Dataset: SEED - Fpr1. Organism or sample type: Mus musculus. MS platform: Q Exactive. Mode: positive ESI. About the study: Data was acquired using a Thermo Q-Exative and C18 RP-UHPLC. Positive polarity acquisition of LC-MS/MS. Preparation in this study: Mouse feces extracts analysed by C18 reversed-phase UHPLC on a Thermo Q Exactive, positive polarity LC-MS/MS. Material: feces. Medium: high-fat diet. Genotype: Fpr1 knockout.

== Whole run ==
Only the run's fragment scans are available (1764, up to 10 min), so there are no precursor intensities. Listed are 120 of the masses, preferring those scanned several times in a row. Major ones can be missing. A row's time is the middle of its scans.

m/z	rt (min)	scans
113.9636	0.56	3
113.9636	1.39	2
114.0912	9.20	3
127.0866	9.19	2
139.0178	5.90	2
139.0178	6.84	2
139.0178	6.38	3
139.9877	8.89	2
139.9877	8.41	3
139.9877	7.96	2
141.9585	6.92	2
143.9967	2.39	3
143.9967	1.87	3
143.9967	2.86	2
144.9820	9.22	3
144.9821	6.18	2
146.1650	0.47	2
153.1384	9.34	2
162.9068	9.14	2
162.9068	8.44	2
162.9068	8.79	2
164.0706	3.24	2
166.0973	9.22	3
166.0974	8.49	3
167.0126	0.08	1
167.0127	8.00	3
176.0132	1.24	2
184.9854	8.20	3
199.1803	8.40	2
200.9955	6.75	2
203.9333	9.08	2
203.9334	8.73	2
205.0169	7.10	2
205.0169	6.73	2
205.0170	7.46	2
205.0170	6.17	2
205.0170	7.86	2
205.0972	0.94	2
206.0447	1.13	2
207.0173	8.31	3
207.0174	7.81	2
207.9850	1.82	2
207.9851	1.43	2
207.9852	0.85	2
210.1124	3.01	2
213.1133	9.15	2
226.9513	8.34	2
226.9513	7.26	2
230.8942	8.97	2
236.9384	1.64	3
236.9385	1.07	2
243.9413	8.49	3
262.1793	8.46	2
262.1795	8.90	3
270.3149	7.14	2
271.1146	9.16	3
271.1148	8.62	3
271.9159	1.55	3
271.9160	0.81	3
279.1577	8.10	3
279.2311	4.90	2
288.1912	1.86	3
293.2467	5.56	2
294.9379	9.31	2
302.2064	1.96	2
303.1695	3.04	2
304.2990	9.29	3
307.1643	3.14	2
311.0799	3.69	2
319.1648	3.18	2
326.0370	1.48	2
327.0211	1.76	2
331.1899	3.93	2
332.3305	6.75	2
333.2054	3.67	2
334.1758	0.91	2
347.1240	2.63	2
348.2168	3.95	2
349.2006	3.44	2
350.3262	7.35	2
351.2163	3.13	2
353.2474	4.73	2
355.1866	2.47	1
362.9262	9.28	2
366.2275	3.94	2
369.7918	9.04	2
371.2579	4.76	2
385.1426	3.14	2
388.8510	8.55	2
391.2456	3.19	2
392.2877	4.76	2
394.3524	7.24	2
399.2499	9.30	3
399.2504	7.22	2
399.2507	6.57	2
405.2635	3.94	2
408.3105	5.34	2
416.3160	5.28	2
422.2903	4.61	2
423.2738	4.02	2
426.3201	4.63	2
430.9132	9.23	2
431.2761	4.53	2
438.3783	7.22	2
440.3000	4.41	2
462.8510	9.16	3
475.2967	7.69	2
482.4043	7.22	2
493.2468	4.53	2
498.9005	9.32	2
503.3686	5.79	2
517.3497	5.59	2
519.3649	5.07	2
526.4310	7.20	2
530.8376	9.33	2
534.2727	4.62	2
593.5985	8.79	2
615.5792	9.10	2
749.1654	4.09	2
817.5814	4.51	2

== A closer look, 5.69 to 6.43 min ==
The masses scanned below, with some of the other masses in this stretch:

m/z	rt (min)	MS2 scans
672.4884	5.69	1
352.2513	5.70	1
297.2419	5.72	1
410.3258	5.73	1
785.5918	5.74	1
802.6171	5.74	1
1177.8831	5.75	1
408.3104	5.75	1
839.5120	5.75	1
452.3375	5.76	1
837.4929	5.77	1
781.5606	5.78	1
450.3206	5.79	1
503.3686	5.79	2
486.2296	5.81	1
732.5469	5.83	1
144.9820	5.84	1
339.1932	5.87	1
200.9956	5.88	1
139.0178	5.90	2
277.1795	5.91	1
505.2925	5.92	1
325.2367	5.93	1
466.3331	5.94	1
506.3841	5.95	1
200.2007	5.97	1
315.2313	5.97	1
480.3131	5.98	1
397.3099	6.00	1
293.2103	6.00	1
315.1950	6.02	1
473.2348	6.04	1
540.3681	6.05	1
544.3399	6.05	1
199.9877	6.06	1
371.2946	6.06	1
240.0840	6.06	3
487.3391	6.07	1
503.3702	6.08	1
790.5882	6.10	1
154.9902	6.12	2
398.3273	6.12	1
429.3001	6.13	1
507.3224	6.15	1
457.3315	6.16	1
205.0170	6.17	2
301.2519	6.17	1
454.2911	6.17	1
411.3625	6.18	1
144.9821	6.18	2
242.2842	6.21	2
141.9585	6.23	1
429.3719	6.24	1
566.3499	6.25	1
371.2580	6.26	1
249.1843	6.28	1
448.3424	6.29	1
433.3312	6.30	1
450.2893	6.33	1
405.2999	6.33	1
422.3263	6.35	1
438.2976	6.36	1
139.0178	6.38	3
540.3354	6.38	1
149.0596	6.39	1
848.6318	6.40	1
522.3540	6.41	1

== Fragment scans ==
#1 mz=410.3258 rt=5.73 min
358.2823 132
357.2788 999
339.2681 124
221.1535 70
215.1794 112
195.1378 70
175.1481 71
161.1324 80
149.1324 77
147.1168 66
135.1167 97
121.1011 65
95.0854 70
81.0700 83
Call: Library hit: Deoxycholic acid; C24H40O4; [M+NH4]+; CC(CCC(=O)O)C1CCC2C3CCC4CC(O)CCC4(C)C3CC(O)C12C. Ambiguous: ChenoDeoxyCholic acid (CC(CCC(=O)O)C1CCC2C3C(O)CC4CC(O)CCC4(C)C3CCC12C) fits too.
Peak formulas, by exact mass:
81.0700 C6H9+
95.0854 C7H11+
121.1011 C9H13+
135.1167 C10H15+
147.1168 C11H15+
149.1324 C11H17+
161.1324 C12H17+
175.1481 C13H19+
195.1378 C12H19O2+
215.1794 C16H23+
221.1535 C14H21O2+
339.2681 C24H35O+
357.2788 C24H37O2+ loss of 2 H2O + NH3

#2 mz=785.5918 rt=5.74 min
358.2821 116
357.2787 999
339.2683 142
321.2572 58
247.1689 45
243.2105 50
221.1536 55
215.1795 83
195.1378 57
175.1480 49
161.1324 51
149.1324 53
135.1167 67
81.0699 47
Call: Comes out with scan 1, and the two masses fit one molecule, C24H40O4, as [M+NH4]+ there and [2M+H]+ here. That would make the ion C48H81O8+.
Peak formulas, by exact mass:
81.0699 C6H9+
135.1167 C10H15+
149.1324 C11H17+
161.1324 C12H17+
175.1480 C13H19+
195.1378 C12H19O2+
215.1795 C16H23+
221.1536 C14H21O2+
243.2105 C18H27+
247.1689 C16H23O2+
321.2572 C24H33+
339.2683 C24H35O+
357.2787 C24H37O2+

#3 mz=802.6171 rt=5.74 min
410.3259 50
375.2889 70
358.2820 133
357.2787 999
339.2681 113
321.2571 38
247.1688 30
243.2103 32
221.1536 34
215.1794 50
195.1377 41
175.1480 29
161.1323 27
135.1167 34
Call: Elutes with scan 1, and the two masses fit one molecule, C24H40O4, as [M+NH4]+ there and [2M+NH4]+ here. The ion is then C48H84NO8+.
Peak formulas, by exact mass:
195.1377 C12H19O2+
215.1794 C16H23+
339.2681 C24H35O+
357.2787 C24H37O2+
375.2889 C24H39O3+
410.3259 C24H44NO4+

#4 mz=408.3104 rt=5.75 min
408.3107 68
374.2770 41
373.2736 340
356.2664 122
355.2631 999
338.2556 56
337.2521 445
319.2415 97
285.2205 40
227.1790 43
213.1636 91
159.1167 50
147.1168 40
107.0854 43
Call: [M+NH4]+ of C24H38O4; a weak lead is 7alpha-hydroxy-3-oxo-5beta-cholan-24-oate, CC(CCC(=O)O)C1CCC2C3C(O)CC4CC(=O)CCC4(C)C3CCC12C or something close to it. (p = 0.68).
Peak formulas, by exact mass:
107.0854 C8H11+
147.1168 C11H15+
159.1167 C12H15+
213.1636 C16H21+
319.2415 C24H31+
337.2521 C24H33O+
355.2631 C24H35O2+ loss of 2 H2O + NH3
373.2736 C24H37O3+ loss of H2O + NH3
408.3107 C24H42NO4+ precursor

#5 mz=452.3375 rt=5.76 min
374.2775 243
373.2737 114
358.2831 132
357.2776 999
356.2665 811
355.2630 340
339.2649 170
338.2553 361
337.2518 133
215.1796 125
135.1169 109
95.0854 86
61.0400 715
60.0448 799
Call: Ion formula C26H46NO5+; adduct and structure open. (p = 0.95). Likely class: Steroids and steroid derivatives.
Peak formulas, by exact mass:
95.0854 C7H11+
135.1169 C10H15+
215.1796 C16H23+
337.2518 C24H33O+
355.2630 C24H35O2+
357.2776 C24H37O2+
373.2737 C24H37O3+

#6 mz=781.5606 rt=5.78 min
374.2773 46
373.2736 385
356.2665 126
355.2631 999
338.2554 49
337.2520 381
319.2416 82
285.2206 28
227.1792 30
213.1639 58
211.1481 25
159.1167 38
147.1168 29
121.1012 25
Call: Elutes with scan 4, and together they fit one molecule, C24H38O4, as [M+NH4]+ there and [2M+H]+ here. The ion is then C48H77O8+.
Peak formulas, by exact mass:
213.1639 C16H21+
319.2416 C24H31+
337.2520 C24H33O+
355.2631 C24H35O2+
373.2736 C24H37O3+

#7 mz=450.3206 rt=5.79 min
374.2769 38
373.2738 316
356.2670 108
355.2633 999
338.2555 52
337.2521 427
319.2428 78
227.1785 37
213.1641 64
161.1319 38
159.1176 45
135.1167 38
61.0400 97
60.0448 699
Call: Best ion formula, uncertain: C26H44NO5+. (p = 0.78). Likely class: Steroids and steroid derivatives.
Peak formulas, by exact mass:
159.1176 C12H15+
213.1641 C16H21+
319.2428 C24H31+
337.2521 C24H33O+
355.2633 C24H35O2+
373.2738 C24H37O3+ loss of C2H7NO2

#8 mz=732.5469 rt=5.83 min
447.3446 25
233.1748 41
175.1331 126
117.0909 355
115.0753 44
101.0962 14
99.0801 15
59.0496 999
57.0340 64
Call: C36H74O13, seen as [M+NH4]+; assigned to PPG (12), CC(O)COC(C)COC(C)COC(C)COC(C)COC(C)COC(C)COC(C)COC(C)COC(C)COC(C)COC(C)CO. (p = 0.95). Likely class: Organooxygen compounds.
Chance of each structure for C36H74O13 [M+NH4]+:
PPG (12), CC(O)COC(C)COC(C)COC(C)COC(C)COC(C)COC(C)COC(C)COC(C)COC(C)COC(C)COC(C)CO, p=0.95
something else, p=0.05
Peak formulas, by exact mass:
57.0340 C3H5O+
59.0496 C3H7O+
115.0753 C6H11O2+
117.0909 C6H13O2+
175.1331 C9H19O3+
233.1748 C12H25O4+

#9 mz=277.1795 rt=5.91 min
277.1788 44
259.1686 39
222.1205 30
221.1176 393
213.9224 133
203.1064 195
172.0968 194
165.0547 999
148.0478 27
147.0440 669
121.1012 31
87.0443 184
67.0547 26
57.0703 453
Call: Ion formula C17H25O3+; adduct and structure open. (p = 1.00). Likely class: Cinnamic acids and derivatives.
Peak formulas, by exact mass:
57.0703 C4H9+
87.0443 C4H7O2+
147.0440 C9H7O2+
165.0547 C9H9O3+
203.1064 C13H15O2+ loss of C4H10O
221.1176 C13H17O3+ loss of C4H8
277.1788 C17H25O3+ precursor

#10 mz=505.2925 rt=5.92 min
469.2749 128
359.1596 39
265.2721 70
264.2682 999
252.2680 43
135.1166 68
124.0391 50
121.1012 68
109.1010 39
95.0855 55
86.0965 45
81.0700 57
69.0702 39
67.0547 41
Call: Fragments with one fitting formula: 135.1166 C10H15+, 124.0391 C6H6NO2+, 121.1012 C9H13+, 95.0855 C7H11+, 81.0700 C6H9+.

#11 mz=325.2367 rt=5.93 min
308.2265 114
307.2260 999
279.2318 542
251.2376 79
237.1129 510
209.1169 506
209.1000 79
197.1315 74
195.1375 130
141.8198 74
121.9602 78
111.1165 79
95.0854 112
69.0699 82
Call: Best ion formula, uncertain: C19H33O4+. (p = 0.68).
Peak formulas, by exact mass:
69.0699 C5H9+
95.0854 C7H11+
111.1165 C8H15+
195.1375 C12H19O2+
209.1169 C12H17O3+
251.2376 C17H31O+ loss of C2H2O3
279.2318 C18H31O2+ loss of CH2O2
307.2260 C19H31O3+ loss of H2O

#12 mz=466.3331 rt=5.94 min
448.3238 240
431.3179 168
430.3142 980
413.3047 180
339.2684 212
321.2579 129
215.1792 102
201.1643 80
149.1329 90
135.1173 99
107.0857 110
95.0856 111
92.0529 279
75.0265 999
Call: Likely formula C27H47NO3S ([M+H]+, ion C27H48NO3S+). (p = 0.98). Likely class: Steroids and steroid derivatives.
Chance of each structure for C27H47NO3S [M+H]+:
CSCCNC(=O)CCC(C)C1CCC2C3CCC4CC(O)CCC4(C)C3CC(O)C12C, p=0.43
CSCCNC(=O)CCC(C)C1CCC2C3C(O)CC4CC(O)CCC4(C)C3CCC12C, p=0.19
something else, p=0.38
Peak formulas, by exact mass:
75.0265 C3H7S+
92.0529 C3H10NS+
95.0856 C7H11+
107.0857 C8H11+
135.1173 C10H15+
149.1329 C11H17+
201.1643 C15H21+
215.1792 C16H23+
321.2579 C24H33+
339.2684 C24H35O+
430.3142 C27H44NOS+ loss of 2 H2O
448.3238 C27H46NO2S+ loss of H2O

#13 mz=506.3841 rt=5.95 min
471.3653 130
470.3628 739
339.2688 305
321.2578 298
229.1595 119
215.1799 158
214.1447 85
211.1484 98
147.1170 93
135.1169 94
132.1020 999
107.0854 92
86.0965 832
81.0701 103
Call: [M+H]+ of C30H51NO5; probably leucinodeoxycholic acid, CC(C)CC(NC(=O)CCC(C)C1CCC2C3CCC4CC(O)CCC4(C)C3CC(O)C12C)C(=O)O or a near isomer. (p = 0.74). Likely class: Steroids and steroid derivatives.
Peak formulas, by exact mass:
81.0701 C6H9+
86.0965 C5H12N+
107.0854 C8H11+
132.1020 C6H14NO2+
135.1169 C10H15+
147.1170 C11H15+
211.1484 C16H19+
214.1447 C11H20NO3+
215.1799 C16H23+
229.1595 C16H21O+
470.3628 C30H48NO3+ loss of 2 H2O

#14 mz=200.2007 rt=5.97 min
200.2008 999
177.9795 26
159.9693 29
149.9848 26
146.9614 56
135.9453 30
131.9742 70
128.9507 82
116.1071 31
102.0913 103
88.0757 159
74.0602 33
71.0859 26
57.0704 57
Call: [M+H]+ of C12H25NO; a weak lead is Dodecanamide, CCCCCCCCCCCC(N)=O or something close to it.

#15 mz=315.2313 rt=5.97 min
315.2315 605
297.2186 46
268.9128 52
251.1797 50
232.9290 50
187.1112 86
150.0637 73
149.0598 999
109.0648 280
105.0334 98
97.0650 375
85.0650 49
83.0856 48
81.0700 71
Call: Ion formula C21H31O2+; adduct and structure open. (p = 1.00). Likely class: Steroids and steroid derivatives.
Peak formulas, by exact mass:
81.0700 C6H9+
83.0856 C6H11+
85.0650 C5H9O+
97.0650 C6H9O+
105.0334 C7H5O+
109.0648 C7H9O+
149.0598 C9H9O2+
187.1112 C13H15O+
251.1797 C19H23+
315.2315 C21H31O2+ precursor

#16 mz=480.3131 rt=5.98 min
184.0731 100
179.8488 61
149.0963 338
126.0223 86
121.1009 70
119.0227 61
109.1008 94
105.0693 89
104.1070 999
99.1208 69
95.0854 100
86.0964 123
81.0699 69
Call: Best ion formula, uncertain: C27H46NO4S+. This ion alone may not settle the call. (p = 0.57).
Peak formulas, by exact mass:
81.0699 C6H9+
86.0964 C5H12N+
95.0854 C7H11+
104.1070 C5H14NO+
105.0693 C8H9+
109.1008 C8H13+
121.1009 C9H13+
126.0223 C2H8NO3S+
149.0963 C10H13O+

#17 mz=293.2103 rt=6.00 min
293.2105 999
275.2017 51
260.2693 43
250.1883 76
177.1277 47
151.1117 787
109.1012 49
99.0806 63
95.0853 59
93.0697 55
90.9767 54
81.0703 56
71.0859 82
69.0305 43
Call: Ion formula C18H29O3+; adduct and structure open. (p = 1.00).
Peak formulas, by exact mass:
71.0859 C5H11+
81.0703 C6H9+
93.0697 C7H9+
95.0853 C7H11+
99.0806 C6H11O+
109.1012 C8H13+
151.1117 C10H15O+
177.1277 C12H17O+
275.2017 C18H27O2+ loss of H2O
293.2105 C18H29O3+ precursor

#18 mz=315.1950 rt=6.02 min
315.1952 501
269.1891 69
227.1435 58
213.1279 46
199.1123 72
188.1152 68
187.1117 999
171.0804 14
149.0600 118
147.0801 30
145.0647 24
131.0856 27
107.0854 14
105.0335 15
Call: 1,4a-dimethyl-9-oxo-7-propan-2-yl-3,4,10,10a-tetrahydro-2H-phenanthrene-1-carboxylic acid, C20H26O3, [M+H]+, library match (level 2). SMILES CC(C)c1ccc2c(c1)C(=O)CC1C(C)(C(=O)O)CCCC21C. Class: Lipids and lipid-like molecules / Prenol lipids.
Peak formulas, by exact mass:
131.0856 C10H11+
145.0647 C10H9O+
147.0801 C10H11O+
171.0804 C12H11O+
187.1117 C13H15O+
199.1123 C14H15O+
213.1279 C15H17O+
227.1435 C16H19O+ loss of C4H8O2
269.1891 C19H25O+ loss of CH2O2
315.1952 C20H27O3+ precursor

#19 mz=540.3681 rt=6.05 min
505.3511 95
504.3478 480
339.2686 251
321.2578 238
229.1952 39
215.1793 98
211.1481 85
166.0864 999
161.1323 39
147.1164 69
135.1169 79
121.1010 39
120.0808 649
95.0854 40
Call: Phe-DCA, C33H49NO5, [M+H]+, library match (level 2). SMILES c1ccccc1CC(NC(=O)CCC(C)C1CCC2C3CCC4CC(O)CCC4(C)C3CC(O)C12C)C(=O)O The isomer Phe-HDCA (CC(CCC(=O)NC(Cc1ccccc1)C(=O)O)C1CCC2C3CC(O)C4CC(O)CCC4(C)C3CCC12C) fits about as well.
Peak formulas, by exact mass:
95.0854 C7H11+
120.0808 C8H10N+
121.1010 C9H13+
135.1169 C10H15+
147.1164 C11H15+
161.1323 C12H17+
166.0864 C9H12NO2+
211.1481 C16H19+
215.1793 C16H23+
229.1952 C17H25+
321.2578 C24H33+
339.2686 C24H35O+
504.3478 C33H46NO3+ loss of 2 H2O

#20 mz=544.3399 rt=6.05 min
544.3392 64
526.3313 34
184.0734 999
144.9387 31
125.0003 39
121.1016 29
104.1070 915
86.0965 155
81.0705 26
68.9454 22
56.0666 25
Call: [M+H]+ of LPC 20:4, C28H50NO7P (rule-based lipid annotation).
Peak formulas, by exact mass:
86.0965 C5H12N+
104.1070 C5H14NO+
184.0734 C5H15NO4P+
544.3392 C28H51NO7P+ precursor

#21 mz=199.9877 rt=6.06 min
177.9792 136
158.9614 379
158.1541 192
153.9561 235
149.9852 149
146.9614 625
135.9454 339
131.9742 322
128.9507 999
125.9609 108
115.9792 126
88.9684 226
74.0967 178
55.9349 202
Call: Likely inorganic or metal-containing ion. (p = 0.80)

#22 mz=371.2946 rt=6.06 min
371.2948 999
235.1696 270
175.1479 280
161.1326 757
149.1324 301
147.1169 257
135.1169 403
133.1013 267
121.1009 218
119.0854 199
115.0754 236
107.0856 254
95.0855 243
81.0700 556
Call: Ion formula C25H39O2+; adduct and structure open. (p = 1.00). Likely class: Steroids and steroid derivatives.
Peak formulas, by exact mass:
81.0700 C6H9+
95.0855 C7H11+
107.0856 C8H11+
115.0754 C6H11O2+
119.0854 C9H11+
121.1009 C9H13+
133.1013 C10H13+
135.1169 C10H15+
147.1169 C11H15+
149.1324 C11H17+
161.1326 C12H17+
175.1479 C13H19+
235.1696 C15H23O2+
371.2948 C25H39O2+ precursor

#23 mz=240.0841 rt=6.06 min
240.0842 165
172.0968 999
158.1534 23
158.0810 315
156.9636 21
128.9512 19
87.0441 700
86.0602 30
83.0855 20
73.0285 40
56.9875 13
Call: Best ion formula, uncertain: C9H15NNaO5+. This ion alone may not settle the call. (p = 0.85).
Peak formulas, by exact mass:
87.0441 C4H7O2+
158.0810 C7H12NO3+ loss of C2H3NaO2
172.0968 C8H14NO3+ loss of CHNaO2
240.0842 C9H15NNaO5+ precursor

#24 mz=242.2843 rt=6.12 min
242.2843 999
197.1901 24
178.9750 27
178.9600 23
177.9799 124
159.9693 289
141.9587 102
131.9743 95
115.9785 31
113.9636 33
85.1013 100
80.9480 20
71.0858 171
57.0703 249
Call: Ion formula C16H36N+; adduct and structure open. A better scan would help confirm this.

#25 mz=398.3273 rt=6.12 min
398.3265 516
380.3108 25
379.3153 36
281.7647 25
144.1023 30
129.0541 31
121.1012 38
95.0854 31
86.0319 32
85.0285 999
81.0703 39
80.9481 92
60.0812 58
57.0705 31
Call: Ion formula C23H44NO4+; adduct and structure open. (p = 1.00). Likely class: Fatty Acyls.
Peak formulas, by exact mass:
60.0812 C3H10N+
85.0285 C4H5O2+
398.3265 C23H44NO4+ precursor

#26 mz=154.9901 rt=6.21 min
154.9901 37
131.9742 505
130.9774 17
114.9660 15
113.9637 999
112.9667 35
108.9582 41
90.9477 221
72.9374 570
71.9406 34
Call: Likely inorganic or metal-containing ion. (p = 0.80)

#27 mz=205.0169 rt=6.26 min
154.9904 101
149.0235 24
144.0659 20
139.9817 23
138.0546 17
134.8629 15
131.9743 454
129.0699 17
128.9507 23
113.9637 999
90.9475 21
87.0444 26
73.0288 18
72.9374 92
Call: Likely inorganic or metal-containing ion. (p = 0.80)

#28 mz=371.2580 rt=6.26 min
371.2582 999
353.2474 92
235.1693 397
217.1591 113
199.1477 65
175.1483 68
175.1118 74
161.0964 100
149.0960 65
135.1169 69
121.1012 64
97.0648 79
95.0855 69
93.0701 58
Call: [M+H]+ of C24H34O3, probably 3-oxochola-4,6-dien-24-oate, CC(CCC(=O)O)C1CCC2C3C=CC4=CC(=O)CCC4(C)C3CCC12C. (p = 0.86). Likely class: Steroids and steroid derivatives.
Chance of each structure for C24H34O3 [M+H]+:
3-oxochola-4,6-dien-24-oate, CC(CCC(=O)O)C1CCC2C3C=CC4=CC(=O)CCC4(C)C3CCC12C, p=0.86
C=CCC1CC2=CC(=O)CCC2(C)C2CCC3(C)C(CC(=O)O)CCC3C12, p=0.03
something else, p=0.11
Peak formulas, by exact mass:
93.0701 C7H9+
95.0855 C7H11+
97.0648 C6H9O+
121.1012 C9H13+
135.1169 C10H15+
149.0960 C10H13O+
161.0964 C11H13O+
175.1118 C12H15O+
175.1483 C13H19+
199.1477 C15H19+
217.1591 C15H21O+
235.1693 C15H23O2+
353.2474 C24H33O2+ loss of H2O
371.2582 C24H35O3+ precursor

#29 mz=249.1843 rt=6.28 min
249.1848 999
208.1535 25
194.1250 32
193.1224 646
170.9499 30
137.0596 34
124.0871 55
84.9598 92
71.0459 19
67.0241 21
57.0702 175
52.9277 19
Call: Best ion formula, uncertain: C16H25O2+. A better scan would help confirm this. (p = 0.83).
Chance of each structure for C16H24O2 [M+H]+:
3',5'-Bis(tert-butyl)-4'-hydroxyacetophenone, CC(=O)c1cc(C(C)(C)C)c(O)c(C(C)(C)C)c1, p=0.22
4-tert-butyl-3-methoxy-2-(3-methylbut-2-enyl)phenol, COc1c(C(C)(C)C)ccc(O)c1CC=C(C)C, p=0.10
something else, p=0.68
Peak formulas, by exact mass:
57.0702 C4H9+
137.0596 C8H9O2+
193.1224 C12H17O2+ loss of C4H8
249.1848 C16H25O2+ precursor

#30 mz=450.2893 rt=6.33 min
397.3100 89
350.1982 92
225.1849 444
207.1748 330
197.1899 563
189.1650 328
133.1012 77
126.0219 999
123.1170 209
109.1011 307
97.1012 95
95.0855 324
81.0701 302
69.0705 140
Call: Fragments with one fitting formula: 133.1012 C10H13+, 123.1170 C9H15+, 109.1011 C8H13+, 97.1012 C7H13+, 95.0855 C7H11+, 81.0701 C6H9+, 69.0705 C5H9+.

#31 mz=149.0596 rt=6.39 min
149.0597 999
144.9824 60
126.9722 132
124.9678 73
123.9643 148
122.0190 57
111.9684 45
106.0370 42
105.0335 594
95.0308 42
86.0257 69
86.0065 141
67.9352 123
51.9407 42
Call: Likely formula C9H8O2 ([M+H]+, ion C9H9O2+).

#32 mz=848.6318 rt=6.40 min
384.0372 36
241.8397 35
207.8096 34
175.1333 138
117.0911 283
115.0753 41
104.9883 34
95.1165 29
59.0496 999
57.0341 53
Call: [M+NH4]+ of C42H86O15, probably CC(O)COC(C)COC(C)COC(C)COC(C)COC(C)COC(C)COC(C)COC(C)COC(C)COC(C)COC(C)COC(C)COC(C)CO. (p = 0.79).
Chance of each structure for C42H86O15 [M+NH4]+:
CC(O)COC(C)COC(C)COC(C)COC(C)COC(C)COC(C)COC(C)COC(C)COC(C)COC(C)COC(C)COC(C)COC(C)CO, p=0.79
something else, p=0.21
Peak formulas, by exact mass:
57.0341 C3H5O+
59.0496 C3H7O+
115.0753 C6H11O2+
117.0911 C6H13O2+
175.1333 C9H19O3+

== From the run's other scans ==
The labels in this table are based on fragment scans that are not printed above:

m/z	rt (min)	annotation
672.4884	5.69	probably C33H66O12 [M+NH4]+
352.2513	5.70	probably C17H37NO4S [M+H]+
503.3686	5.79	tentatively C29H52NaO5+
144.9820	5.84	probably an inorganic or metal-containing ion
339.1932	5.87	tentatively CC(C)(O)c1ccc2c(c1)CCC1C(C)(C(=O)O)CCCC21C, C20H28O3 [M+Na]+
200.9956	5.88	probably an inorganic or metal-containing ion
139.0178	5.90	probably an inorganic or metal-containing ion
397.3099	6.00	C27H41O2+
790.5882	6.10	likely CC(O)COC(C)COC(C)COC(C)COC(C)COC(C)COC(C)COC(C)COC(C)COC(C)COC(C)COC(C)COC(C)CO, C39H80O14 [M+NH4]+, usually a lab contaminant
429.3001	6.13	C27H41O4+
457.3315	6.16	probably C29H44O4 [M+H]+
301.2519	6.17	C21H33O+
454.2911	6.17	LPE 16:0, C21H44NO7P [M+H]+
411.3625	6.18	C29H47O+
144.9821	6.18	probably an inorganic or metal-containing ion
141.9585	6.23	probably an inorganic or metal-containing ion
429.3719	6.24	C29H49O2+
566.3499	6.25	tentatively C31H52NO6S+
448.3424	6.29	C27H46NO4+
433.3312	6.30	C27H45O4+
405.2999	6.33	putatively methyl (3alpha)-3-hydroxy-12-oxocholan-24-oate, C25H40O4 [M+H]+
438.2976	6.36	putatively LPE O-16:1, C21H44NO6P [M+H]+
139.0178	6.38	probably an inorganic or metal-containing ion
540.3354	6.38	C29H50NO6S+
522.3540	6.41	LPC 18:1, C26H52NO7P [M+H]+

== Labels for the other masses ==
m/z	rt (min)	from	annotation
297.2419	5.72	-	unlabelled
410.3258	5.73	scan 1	putatively Deoxycholic acid or an isomer, C24H40O4 [M+NH4]+
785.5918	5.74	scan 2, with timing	probably [2M+H]+ of the molecule that gives 410.3258 (putatively Deoxycholic acid or an isomer)
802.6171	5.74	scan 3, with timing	probably [2M+NH4]+ of the molecule that gives 410.3258 (putatively Deoxycholic acid or an isomer)
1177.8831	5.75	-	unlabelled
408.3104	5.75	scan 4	tentatively 7alpha-hydroxy-3-oxo-5beta-cholan-24-oate or an isomer, C24H38O4 [M+NH4]+
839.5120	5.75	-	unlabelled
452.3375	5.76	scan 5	C26H46NO5+
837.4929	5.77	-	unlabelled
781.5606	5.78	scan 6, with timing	probably [2M+H]+ of the molecule that gives 408.3104 (tentatively 7alpha-hydroxy-3-oxo-5beta-cholan-24-oate or an isomer)
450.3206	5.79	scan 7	tentatively C26H44NO5+
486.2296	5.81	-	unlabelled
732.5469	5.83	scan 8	PPG (12), C36H74O13 [M+NH4]+, usually a lab contaminant
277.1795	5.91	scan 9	C17H25O3+
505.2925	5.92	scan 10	unlabelled
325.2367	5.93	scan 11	tentatively C19H33O4+
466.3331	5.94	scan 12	probably C27H47NO3S [M+H]+
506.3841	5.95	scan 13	likely leucinodeoxycholic acid or an isomer, C30H51NO5 [M+H]+
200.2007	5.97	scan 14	tentatively Dodecanamide or an isomer, C12H25NO [M+H]+, usually a lab contaminant
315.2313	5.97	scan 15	C21H31O2+
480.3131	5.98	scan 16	tentatively C27H46NO4S+
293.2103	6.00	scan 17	C18H29O3+
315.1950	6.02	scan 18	putatively 1,4a-dimethyl-9-oxo-7-propan-2-yl-3,4,10,10a-tetrahydro-2H-phenanthrene-1-carboxylic acid, C20H26O3 [M+H]+
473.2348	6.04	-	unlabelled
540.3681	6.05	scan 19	putatively Phe-DCA or an isomer, C33H49NO5 [M+H]+
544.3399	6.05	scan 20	LPC 20:4, C28H50NO7P [M+H]+
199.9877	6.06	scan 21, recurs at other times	probably an inorganic or metal-containing ion (perhaps background, or a peak's tail)
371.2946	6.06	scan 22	C25H39O2+
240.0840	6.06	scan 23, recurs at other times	tentatively C9H15NNaO5+ (perhaps background, or a peak's tail)
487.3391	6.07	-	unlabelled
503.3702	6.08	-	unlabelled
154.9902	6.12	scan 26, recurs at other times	probably an inorganic or metal-containing ion (perhaps background, or a peak's tail)
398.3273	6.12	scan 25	C23H44NO4+
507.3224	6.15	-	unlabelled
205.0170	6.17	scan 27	probably an inorganic or metal-containing ion
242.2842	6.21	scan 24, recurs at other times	probably C16H36N+ (perhaps background, or a peak's tail)
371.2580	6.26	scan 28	likely 3-oxochola-4,6-dien-24-oate, C24H34O3 [M+H]+
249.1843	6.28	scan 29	tentatively C16H25O2+
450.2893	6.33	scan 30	unlabelled
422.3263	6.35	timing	probably [M+NH4]+ of the molecule that gives 405.2999 (C25H40O4)
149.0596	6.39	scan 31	probably C9H8O2 [M+H]+
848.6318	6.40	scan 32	likely CC(O)COC(C)COC(C)COC(C)COC(C)COC(C)COC(C)COC(C)COC(C)COC(C)COC(C)COC(C)COC(C)COC(C)CO, C42H86O15 [M+NH4]+, usually a lab contaminant

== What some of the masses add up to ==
- At 5.73 min, 3 masses probably come from one molecule, putatively Deoxycholic acid or an isomer (C24H40O4): 410.3258 [M+NH4]+, 785.5918 [2M+H]+ and 802.6171 [2M+NH4]+.
- At 5.75 min, 2 masses probably come from one molecule, tentatively 7alpha-hydroxy-3-oxo-5beta-cholan-24-oate or an isomer (C24H38O4): 408.3104 [M+NH4]+ and 781.5606 [2M+H]+.
- At 6.33 min, 2 masses probably come from one molecule, putatively methyl (3alpha)-3-hydroxy-12-oxocholan-24-oate (C25H40O4): 405.2999 [M+H]+ and 422.3263 [M+NH4]+.